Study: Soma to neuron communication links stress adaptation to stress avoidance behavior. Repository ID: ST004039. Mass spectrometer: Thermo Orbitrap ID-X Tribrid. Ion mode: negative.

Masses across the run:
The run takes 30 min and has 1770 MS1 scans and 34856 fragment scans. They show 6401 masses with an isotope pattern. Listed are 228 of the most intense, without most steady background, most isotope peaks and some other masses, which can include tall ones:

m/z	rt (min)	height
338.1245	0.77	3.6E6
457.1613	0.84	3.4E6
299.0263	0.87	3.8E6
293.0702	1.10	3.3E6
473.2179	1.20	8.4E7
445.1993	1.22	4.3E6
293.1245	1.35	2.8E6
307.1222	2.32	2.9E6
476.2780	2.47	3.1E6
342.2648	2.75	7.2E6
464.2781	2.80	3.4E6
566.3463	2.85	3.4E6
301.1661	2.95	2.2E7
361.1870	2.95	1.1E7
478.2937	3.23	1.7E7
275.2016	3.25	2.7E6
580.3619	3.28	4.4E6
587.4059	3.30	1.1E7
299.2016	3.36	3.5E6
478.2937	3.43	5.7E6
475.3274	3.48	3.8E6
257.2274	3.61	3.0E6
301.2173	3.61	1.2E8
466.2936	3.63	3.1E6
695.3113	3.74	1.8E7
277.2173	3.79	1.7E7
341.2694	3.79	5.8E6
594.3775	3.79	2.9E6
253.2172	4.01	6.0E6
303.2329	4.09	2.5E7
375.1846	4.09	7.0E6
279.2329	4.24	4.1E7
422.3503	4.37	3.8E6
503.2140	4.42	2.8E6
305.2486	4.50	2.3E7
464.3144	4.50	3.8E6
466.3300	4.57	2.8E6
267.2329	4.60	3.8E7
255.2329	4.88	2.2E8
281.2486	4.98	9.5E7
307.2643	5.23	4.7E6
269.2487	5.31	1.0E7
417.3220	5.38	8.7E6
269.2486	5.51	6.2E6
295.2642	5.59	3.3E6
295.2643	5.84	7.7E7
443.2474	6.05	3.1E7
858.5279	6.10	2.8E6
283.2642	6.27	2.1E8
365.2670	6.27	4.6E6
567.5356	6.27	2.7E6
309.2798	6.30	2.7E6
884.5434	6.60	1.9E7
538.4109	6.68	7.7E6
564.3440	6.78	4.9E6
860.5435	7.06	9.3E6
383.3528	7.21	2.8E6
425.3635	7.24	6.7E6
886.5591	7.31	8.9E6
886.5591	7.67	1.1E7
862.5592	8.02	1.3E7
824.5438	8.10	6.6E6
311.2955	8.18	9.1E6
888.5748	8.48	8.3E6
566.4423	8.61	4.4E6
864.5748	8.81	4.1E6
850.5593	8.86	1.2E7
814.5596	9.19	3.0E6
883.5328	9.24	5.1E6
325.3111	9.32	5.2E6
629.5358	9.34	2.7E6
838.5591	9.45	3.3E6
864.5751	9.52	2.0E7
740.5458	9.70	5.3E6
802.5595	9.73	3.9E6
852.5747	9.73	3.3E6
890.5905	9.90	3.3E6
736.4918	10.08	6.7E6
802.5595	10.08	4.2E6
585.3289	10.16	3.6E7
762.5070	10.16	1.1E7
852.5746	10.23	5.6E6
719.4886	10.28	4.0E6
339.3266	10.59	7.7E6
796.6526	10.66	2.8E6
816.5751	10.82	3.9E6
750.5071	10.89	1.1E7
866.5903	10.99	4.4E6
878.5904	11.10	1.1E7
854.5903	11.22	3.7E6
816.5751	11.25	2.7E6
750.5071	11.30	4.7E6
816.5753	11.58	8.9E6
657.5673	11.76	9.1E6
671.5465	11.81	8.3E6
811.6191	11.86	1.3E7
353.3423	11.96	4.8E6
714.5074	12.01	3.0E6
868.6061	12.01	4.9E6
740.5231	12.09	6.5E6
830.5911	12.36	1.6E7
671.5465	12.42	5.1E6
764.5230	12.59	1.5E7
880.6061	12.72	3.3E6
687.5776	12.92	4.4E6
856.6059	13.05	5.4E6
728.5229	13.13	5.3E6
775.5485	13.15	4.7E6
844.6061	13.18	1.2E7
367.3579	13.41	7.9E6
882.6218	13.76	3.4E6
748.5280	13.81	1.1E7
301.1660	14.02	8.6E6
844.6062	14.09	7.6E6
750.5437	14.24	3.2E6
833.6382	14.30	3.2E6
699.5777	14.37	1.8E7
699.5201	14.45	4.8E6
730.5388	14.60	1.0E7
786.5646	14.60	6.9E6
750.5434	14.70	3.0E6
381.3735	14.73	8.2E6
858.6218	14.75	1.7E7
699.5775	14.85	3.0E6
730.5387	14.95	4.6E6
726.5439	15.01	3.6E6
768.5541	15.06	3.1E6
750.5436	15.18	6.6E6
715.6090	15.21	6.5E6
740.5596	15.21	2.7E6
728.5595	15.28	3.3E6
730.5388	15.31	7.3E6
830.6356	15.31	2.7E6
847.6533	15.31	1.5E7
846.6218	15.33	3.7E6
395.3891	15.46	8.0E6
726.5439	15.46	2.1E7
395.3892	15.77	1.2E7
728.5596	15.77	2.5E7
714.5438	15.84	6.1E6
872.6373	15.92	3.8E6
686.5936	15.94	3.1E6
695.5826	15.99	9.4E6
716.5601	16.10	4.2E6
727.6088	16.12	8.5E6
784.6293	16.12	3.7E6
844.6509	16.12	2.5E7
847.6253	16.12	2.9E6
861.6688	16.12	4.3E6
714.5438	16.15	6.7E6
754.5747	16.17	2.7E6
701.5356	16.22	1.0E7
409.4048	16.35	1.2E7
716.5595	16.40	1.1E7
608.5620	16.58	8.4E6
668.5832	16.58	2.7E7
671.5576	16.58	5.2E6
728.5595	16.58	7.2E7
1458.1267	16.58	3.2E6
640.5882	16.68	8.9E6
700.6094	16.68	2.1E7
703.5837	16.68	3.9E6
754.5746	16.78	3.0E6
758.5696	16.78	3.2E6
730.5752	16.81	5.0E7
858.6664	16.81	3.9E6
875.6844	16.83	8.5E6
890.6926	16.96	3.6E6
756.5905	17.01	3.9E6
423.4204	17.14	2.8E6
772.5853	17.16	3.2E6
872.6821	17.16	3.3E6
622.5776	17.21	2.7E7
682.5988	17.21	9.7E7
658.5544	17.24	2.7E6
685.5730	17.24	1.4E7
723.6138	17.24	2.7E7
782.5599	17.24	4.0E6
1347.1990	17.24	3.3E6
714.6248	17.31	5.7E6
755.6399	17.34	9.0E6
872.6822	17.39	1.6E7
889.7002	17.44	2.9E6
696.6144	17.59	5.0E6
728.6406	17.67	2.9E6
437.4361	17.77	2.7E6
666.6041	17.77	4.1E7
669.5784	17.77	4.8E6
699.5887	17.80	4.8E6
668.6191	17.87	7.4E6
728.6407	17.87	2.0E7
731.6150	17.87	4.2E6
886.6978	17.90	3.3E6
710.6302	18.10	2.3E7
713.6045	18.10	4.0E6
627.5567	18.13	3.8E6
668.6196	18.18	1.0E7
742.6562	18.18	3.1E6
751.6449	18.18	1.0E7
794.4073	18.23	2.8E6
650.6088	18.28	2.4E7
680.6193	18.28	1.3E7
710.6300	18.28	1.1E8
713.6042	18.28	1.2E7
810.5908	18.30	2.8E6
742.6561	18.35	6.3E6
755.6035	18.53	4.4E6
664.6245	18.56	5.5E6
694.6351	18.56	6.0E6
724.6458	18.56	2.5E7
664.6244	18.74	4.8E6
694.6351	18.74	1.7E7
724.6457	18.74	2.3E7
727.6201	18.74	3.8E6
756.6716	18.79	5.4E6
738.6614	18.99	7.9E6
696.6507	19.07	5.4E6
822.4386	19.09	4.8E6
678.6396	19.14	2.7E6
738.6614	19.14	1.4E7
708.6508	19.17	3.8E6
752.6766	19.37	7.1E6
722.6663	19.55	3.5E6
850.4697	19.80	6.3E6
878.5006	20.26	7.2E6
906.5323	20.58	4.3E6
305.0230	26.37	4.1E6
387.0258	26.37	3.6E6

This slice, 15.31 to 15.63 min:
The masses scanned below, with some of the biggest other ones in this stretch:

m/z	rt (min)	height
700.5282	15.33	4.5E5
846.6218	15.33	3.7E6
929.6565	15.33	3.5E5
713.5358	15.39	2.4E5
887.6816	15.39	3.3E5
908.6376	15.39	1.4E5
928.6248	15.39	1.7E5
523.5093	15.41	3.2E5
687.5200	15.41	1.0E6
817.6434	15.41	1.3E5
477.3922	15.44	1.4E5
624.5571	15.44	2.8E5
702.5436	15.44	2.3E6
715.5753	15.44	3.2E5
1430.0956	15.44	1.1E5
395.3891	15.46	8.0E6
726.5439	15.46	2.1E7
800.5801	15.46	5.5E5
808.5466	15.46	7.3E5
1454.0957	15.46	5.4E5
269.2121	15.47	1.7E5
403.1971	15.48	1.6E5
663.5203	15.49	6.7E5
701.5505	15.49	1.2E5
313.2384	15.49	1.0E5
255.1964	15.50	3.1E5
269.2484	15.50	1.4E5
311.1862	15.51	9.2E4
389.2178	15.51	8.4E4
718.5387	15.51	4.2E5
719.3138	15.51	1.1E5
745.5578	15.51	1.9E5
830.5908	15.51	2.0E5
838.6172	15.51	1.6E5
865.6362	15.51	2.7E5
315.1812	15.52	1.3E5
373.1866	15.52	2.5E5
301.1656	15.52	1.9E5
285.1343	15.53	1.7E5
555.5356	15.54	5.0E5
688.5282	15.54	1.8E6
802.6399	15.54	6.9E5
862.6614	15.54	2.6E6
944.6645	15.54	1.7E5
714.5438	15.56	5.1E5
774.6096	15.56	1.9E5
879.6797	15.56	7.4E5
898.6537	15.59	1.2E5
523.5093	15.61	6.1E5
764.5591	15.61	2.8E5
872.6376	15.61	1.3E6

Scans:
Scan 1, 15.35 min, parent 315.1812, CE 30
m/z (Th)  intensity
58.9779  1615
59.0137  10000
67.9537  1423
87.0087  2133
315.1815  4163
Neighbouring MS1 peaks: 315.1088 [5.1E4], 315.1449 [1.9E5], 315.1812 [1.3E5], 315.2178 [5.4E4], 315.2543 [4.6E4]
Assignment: Ion formula C16H27O6-; adduct and structure open.
Annotated peaks: 315.1815 precursor | 87.0087 C3H3O3- | 59.0137 C2H3O2-

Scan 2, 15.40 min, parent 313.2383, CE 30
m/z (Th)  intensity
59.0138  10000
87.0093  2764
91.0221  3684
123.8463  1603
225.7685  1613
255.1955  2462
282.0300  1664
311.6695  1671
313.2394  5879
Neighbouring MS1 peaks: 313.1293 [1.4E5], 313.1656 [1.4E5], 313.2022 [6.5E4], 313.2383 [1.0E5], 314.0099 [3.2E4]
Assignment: Ion formula C18H33O4-; adduct and structure open. This scan alone may not settle the call. The spectrum may be mixed.
Annotated peaks: 313.2394 precursor | 87.0093 C3H3O3- | 59.0138 C2H3O2-

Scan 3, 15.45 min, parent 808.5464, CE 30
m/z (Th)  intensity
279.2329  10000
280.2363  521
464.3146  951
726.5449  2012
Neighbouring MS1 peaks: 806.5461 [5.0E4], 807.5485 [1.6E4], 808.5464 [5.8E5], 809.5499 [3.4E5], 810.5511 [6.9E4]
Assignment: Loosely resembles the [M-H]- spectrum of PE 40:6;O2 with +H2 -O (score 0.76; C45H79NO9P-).

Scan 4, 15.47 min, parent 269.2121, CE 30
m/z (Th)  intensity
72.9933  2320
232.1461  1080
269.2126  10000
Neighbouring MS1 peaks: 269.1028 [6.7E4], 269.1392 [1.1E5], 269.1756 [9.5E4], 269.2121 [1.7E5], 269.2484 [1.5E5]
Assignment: Tentative composition C16H29O3-. This scan alone may not settle the call. The spectrum may be mixed.
Annotated peaks: 269.2126 precursor | 72.9933 C2HO3-

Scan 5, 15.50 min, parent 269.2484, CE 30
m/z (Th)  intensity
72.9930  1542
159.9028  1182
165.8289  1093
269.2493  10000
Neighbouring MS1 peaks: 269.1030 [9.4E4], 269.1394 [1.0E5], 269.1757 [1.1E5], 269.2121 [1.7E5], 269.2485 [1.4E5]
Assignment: Tentative composition C17H33O2-. May be an in-source fragment. The spectrum may be mixed.

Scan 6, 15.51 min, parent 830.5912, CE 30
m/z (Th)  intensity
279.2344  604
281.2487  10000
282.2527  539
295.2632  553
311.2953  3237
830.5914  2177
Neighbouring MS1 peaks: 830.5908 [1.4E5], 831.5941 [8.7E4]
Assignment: Tentative composition C45H85NO10P-. This scan alone may not settle the call.
Annotated peaks: 830.5914 precursor | 311.2953 C20H39O2- | 281.2487 C18H33O2-

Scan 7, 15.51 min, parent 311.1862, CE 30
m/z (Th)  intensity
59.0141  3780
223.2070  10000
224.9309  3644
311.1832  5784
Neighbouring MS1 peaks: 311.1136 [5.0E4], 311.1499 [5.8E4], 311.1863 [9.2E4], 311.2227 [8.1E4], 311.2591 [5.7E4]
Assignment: Ion formula C17H27O5-; adduct and structure open.
Chance of each structure for C17H28O5 [M-H]-: Dihydrobotrydial, CC(=O)OC1CC(C)C2C(O)OCC3(C)CC(C)(C)C1C23O: 0.18 | 4beta-acetoxy-9beta-10beta-15alpha-trihydroxyprobotrydial, CC(=O)OC1CC(C)C2C(O)C(O)C3(C)CC(C)(C)C1C23O: 0.05 | 5-oxo-2-(1-oxododecan-2-yl)oxolane-2-carboxylic acid, CCCCCCCCCCC(C=O)C1(C(=O)O)CCC(=O)O1: 0.04 | other: 0.73
Annotated peaks: 311.1832 precursor | 223.2070 C15H27O- | 59.0141 C2H3O2-

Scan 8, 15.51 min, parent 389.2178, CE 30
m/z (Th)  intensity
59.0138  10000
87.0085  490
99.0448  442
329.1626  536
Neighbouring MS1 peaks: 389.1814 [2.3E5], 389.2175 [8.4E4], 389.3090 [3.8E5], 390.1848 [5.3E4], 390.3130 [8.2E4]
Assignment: Ion formula C19H33O8-; adduct and structure open.
Annotated peaks: 99.0448 C5H7O2- | 87.0085 C3H3O3- | 59.0138 C2H3O2-

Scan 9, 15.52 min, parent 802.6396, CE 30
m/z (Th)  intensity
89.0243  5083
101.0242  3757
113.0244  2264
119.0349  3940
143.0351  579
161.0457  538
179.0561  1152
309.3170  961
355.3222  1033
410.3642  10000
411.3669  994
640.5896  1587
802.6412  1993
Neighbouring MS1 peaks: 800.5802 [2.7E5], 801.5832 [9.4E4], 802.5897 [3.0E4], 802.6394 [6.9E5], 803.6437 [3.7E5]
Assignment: Lipid HexCer 39:0;O4 (C45H89NO10, [M-H]-); chains and positions are not fixed.
Annotated peaks: 802.6412 precursor | 640.5896 C39H78NO5- | 410.3642 C25H48NO3- | 355.3222 C22H43O3- | 309.3170 C21H41O- | 179.0561 C6H11O6- | 161.0457 C6H9O5- | 143.0351 C6H7O4- | 119.0349 C4H7O4- | 113.0244 C5H5O3- | 101.0242 C4H5O3- | 89.0243 C3H5O3-

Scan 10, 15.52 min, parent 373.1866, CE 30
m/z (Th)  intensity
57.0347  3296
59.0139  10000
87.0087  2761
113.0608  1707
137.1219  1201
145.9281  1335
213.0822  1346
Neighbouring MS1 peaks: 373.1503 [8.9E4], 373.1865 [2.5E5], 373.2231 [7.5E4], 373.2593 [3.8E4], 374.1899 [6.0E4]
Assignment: Ion formula C18H29O8-; adduct and structure open.
Annotated peaks: 113.0608 C6H9O2- | 87.0087 C3H3O3- | 59.0139 C2H3O2- | 57.0347 C3H5O-

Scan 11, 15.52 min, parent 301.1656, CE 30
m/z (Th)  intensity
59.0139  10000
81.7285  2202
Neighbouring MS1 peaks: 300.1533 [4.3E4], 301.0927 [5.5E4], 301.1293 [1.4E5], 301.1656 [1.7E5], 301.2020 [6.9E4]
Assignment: Ion formula C15H25O6-; adduct and structure open. This scan alone may not settle the call. The spectrum may be mixed.
Annotated peaks: 59.0139 C2H3O2-

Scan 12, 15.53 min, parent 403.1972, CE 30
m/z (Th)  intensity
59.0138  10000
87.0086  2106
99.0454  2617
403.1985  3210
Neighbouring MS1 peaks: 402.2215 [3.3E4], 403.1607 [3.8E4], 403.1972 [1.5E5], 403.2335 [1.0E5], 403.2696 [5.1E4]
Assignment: Ion formula C19H31O9-; adduct and structure open.
Annotated peaks: 403.1985 precursor | 99.0454 C5H7O2- | 87.0086 C3H3O3- | 59.0138 C2H3O2-

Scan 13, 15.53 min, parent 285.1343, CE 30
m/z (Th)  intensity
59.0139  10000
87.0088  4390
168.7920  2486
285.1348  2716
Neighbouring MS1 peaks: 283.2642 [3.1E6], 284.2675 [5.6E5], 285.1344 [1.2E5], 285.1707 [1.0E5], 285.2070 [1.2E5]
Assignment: Likely formula C14H22O6 ([M-H]-, ion C14H21O6-). The spectrum may be mixed.
Annotated peaks: 285.1348 precursor | 87.0088 C3H3O3- | 59.0139 C2H3O2-

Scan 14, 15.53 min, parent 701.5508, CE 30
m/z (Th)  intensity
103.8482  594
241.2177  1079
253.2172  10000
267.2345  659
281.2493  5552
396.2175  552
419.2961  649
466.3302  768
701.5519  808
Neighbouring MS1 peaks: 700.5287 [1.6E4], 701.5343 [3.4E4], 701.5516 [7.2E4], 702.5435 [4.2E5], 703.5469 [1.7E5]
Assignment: Tentative formulas, best first: C47H73O4-, score 0.80. The first would be C47H74O4 as [M-H]-. Assuming C47H73O4-: fragments: 419.2961 C29H39O2-, 281.2493 C18H33O2-, 253.2172 C16H29O2-, 241.2177 C15H29O2-.

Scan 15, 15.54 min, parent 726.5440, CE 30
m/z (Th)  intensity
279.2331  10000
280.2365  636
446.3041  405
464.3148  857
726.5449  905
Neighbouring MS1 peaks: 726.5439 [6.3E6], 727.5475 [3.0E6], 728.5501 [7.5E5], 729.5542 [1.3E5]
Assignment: Likely formula C41H78NO7P ([M-H]-, ion C41H77NO7P-). Class: Glycerophospholipids.
Annotated peaks: 726.5449 precursor | 464.3148 C23H47NO6P- | 446.3041 C23H45NO5P- | 279.2331 C18H31O2-

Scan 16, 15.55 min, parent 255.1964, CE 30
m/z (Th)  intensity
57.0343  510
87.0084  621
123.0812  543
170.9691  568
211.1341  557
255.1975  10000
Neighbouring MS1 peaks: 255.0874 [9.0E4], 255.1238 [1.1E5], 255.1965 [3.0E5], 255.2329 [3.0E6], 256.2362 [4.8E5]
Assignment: Ion formula C15H27O3-; adduct and structure open.
Annotated peaks: 255.1975 precursor | 211.1341 C12H19O3- | 123.0812 C8H11O- | 87.0084 C3H3O3- | 57.0343 C3H5O-

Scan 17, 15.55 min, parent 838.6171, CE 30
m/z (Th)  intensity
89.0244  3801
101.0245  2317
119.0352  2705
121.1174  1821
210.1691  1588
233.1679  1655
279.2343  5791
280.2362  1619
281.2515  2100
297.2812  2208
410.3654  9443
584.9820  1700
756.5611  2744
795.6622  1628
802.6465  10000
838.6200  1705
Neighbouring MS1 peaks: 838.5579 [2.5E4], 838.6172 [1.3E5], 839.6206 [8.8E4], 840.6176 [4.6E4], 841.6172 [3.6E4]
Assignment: Elutes with scan 9, and together they fit one molecule, C45H89NO10, as [M-H]- there and [M+Cl]- here. So this ion is probably C45H89ClNO10-.

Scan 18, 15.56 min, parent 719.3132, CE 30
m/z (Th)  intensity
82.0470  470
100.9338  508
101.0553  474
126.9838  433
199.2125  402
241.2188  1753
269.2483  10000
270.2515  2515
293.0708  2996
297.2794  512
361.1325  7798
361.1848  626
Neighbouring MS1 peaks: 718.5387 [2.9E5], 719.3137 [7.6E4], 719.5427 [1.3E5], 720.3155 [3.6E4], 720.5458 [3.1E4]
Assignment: Tentative formulas, best first: C41H46F3N2O4S-, score 0.28. The spectrum may be mixed.

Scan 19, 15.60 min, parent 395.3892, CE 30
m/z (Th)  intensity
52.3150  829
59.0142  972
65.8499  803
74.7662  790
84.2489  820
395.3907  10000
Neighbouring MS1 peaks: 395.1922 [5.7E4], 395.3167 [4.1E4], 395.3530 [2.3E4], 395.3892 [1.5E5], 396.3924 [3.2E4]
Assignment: Tentative composition C26H51O2-. This scan alone may not settle the call. The spectrum may be mixed.

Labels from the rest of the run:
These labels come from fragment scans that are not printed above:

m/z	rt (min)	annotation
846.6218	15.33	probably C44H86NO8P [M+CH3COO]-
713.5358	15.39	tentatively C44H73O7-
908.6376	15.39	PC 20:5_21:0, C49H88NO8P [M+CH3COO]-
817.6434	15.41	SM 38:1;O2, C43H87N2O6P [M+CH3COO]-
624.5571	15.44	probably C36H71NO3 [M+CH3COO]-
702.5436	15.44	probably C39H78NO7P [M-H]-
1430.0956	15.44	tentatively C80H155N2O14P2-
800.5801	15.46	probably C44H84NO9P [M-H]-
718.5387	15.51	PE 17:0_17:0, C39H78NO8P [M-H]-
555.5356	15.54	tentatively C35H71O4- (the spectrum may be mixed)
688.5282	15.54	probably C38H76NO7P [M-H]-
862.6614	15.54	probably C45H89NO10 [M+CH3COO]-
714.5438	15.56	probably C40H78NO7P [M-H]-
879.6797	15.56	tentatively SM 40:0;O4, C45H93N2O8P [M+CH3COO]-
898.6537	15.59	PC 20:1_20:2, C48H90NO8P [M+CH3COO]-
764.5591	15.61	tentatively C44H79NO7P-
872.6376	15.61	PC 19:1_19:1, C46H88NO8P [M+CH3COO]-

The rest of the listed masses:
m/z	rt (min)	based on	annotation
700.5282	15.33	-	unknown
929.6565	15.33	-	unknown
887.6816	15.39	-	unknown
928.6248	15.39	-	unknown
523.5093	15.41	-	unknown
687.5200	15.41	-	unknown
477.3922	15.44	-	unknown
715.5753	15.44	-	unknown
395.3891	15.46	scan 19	tentatively C26H51O2- (the spectrum may be mixed)
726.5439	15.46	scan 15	probably C41H78NO7P [M-H]-
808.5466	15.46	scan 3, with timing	probably [M-H+CH3COONa]- of the molecule that gives 726.5439 (C41H78NO7P)
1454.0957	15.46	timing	probably [2M-H]- of the molecule that gives 726.5439 (C41H78NO7P)
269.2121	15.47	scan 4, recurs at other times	tentatively C16H29O3- (the spectrum may be mixed) (perhaps background, or a peak's tail)
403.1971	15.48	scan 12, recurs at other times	C19H31O9- (perhaps background, or a peak's tail)
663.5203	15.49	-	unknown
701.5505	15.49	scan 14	unknown
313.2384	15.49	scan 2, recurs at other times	probably C18H33O4- (the spectrum may be mixed) (perhaps background, or a peak's tail)
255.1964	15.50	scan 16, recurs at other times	C15H27O3- (perhaps background, or a peak's tail)
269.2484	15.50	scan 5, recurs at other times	tentatively C17H33O2- (the spectrum may be mixed) (perhaps background, or a peak's tail)
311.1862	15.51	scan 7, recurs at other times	C17H27O5- (perhaps background, or a peak's tail)
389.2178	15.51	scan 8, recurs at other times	C19H33O8- (perhaps background, or a peak's tail)
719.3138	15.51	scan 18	unknown
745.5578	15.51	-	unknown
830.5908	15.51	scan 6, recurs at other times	tentatively C45H85NO10P- (perhaps background, or a peak's tail)
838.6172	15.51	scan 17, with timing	probably [M+Cl]- of the molecule that gives 802.6399 (HexCer 39:0;O4)
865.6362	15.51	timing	probably [M+NO3]- of the molecule that gives 802.6399 (HexCer 39:0;O4)
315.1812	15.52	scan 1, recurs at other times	C16H27O6- (perhaps background, or a peak's tail)
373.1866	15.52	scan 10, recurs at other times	C18H29O8- (perhaps background, or a peak's tail)
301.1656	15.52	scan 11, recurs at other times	probably C15H25O6- (the spectrum may be mixed) (perhaps background, or a peak's tail)
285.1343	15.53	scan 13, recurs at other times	probably C14H22O6 [M-H]- (the spectrum may be mixed) (perhaps background, or a peak's tail)
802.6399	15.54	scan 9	HexCer 39:0;O4, C45H89NO10 [M-H]-
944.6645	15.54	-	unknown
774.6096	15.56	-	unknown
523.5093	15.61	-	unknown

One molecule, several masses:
- At 15.46 min, 3 masses probably come from one molecule, C41H78NO7P: 726.5439 [M-H]-, 808.5466 [M-H+CH3COONa]- and 1454.0957 [2M-H]-.
- At 15.54 min, 3 masses probably come from one molecule, HexCer 39:0;O4 (C45H89NO10): 802.6399 [M-H]-, 838.6172 [M+Cl]- and 865.6362 [M+NO3]-.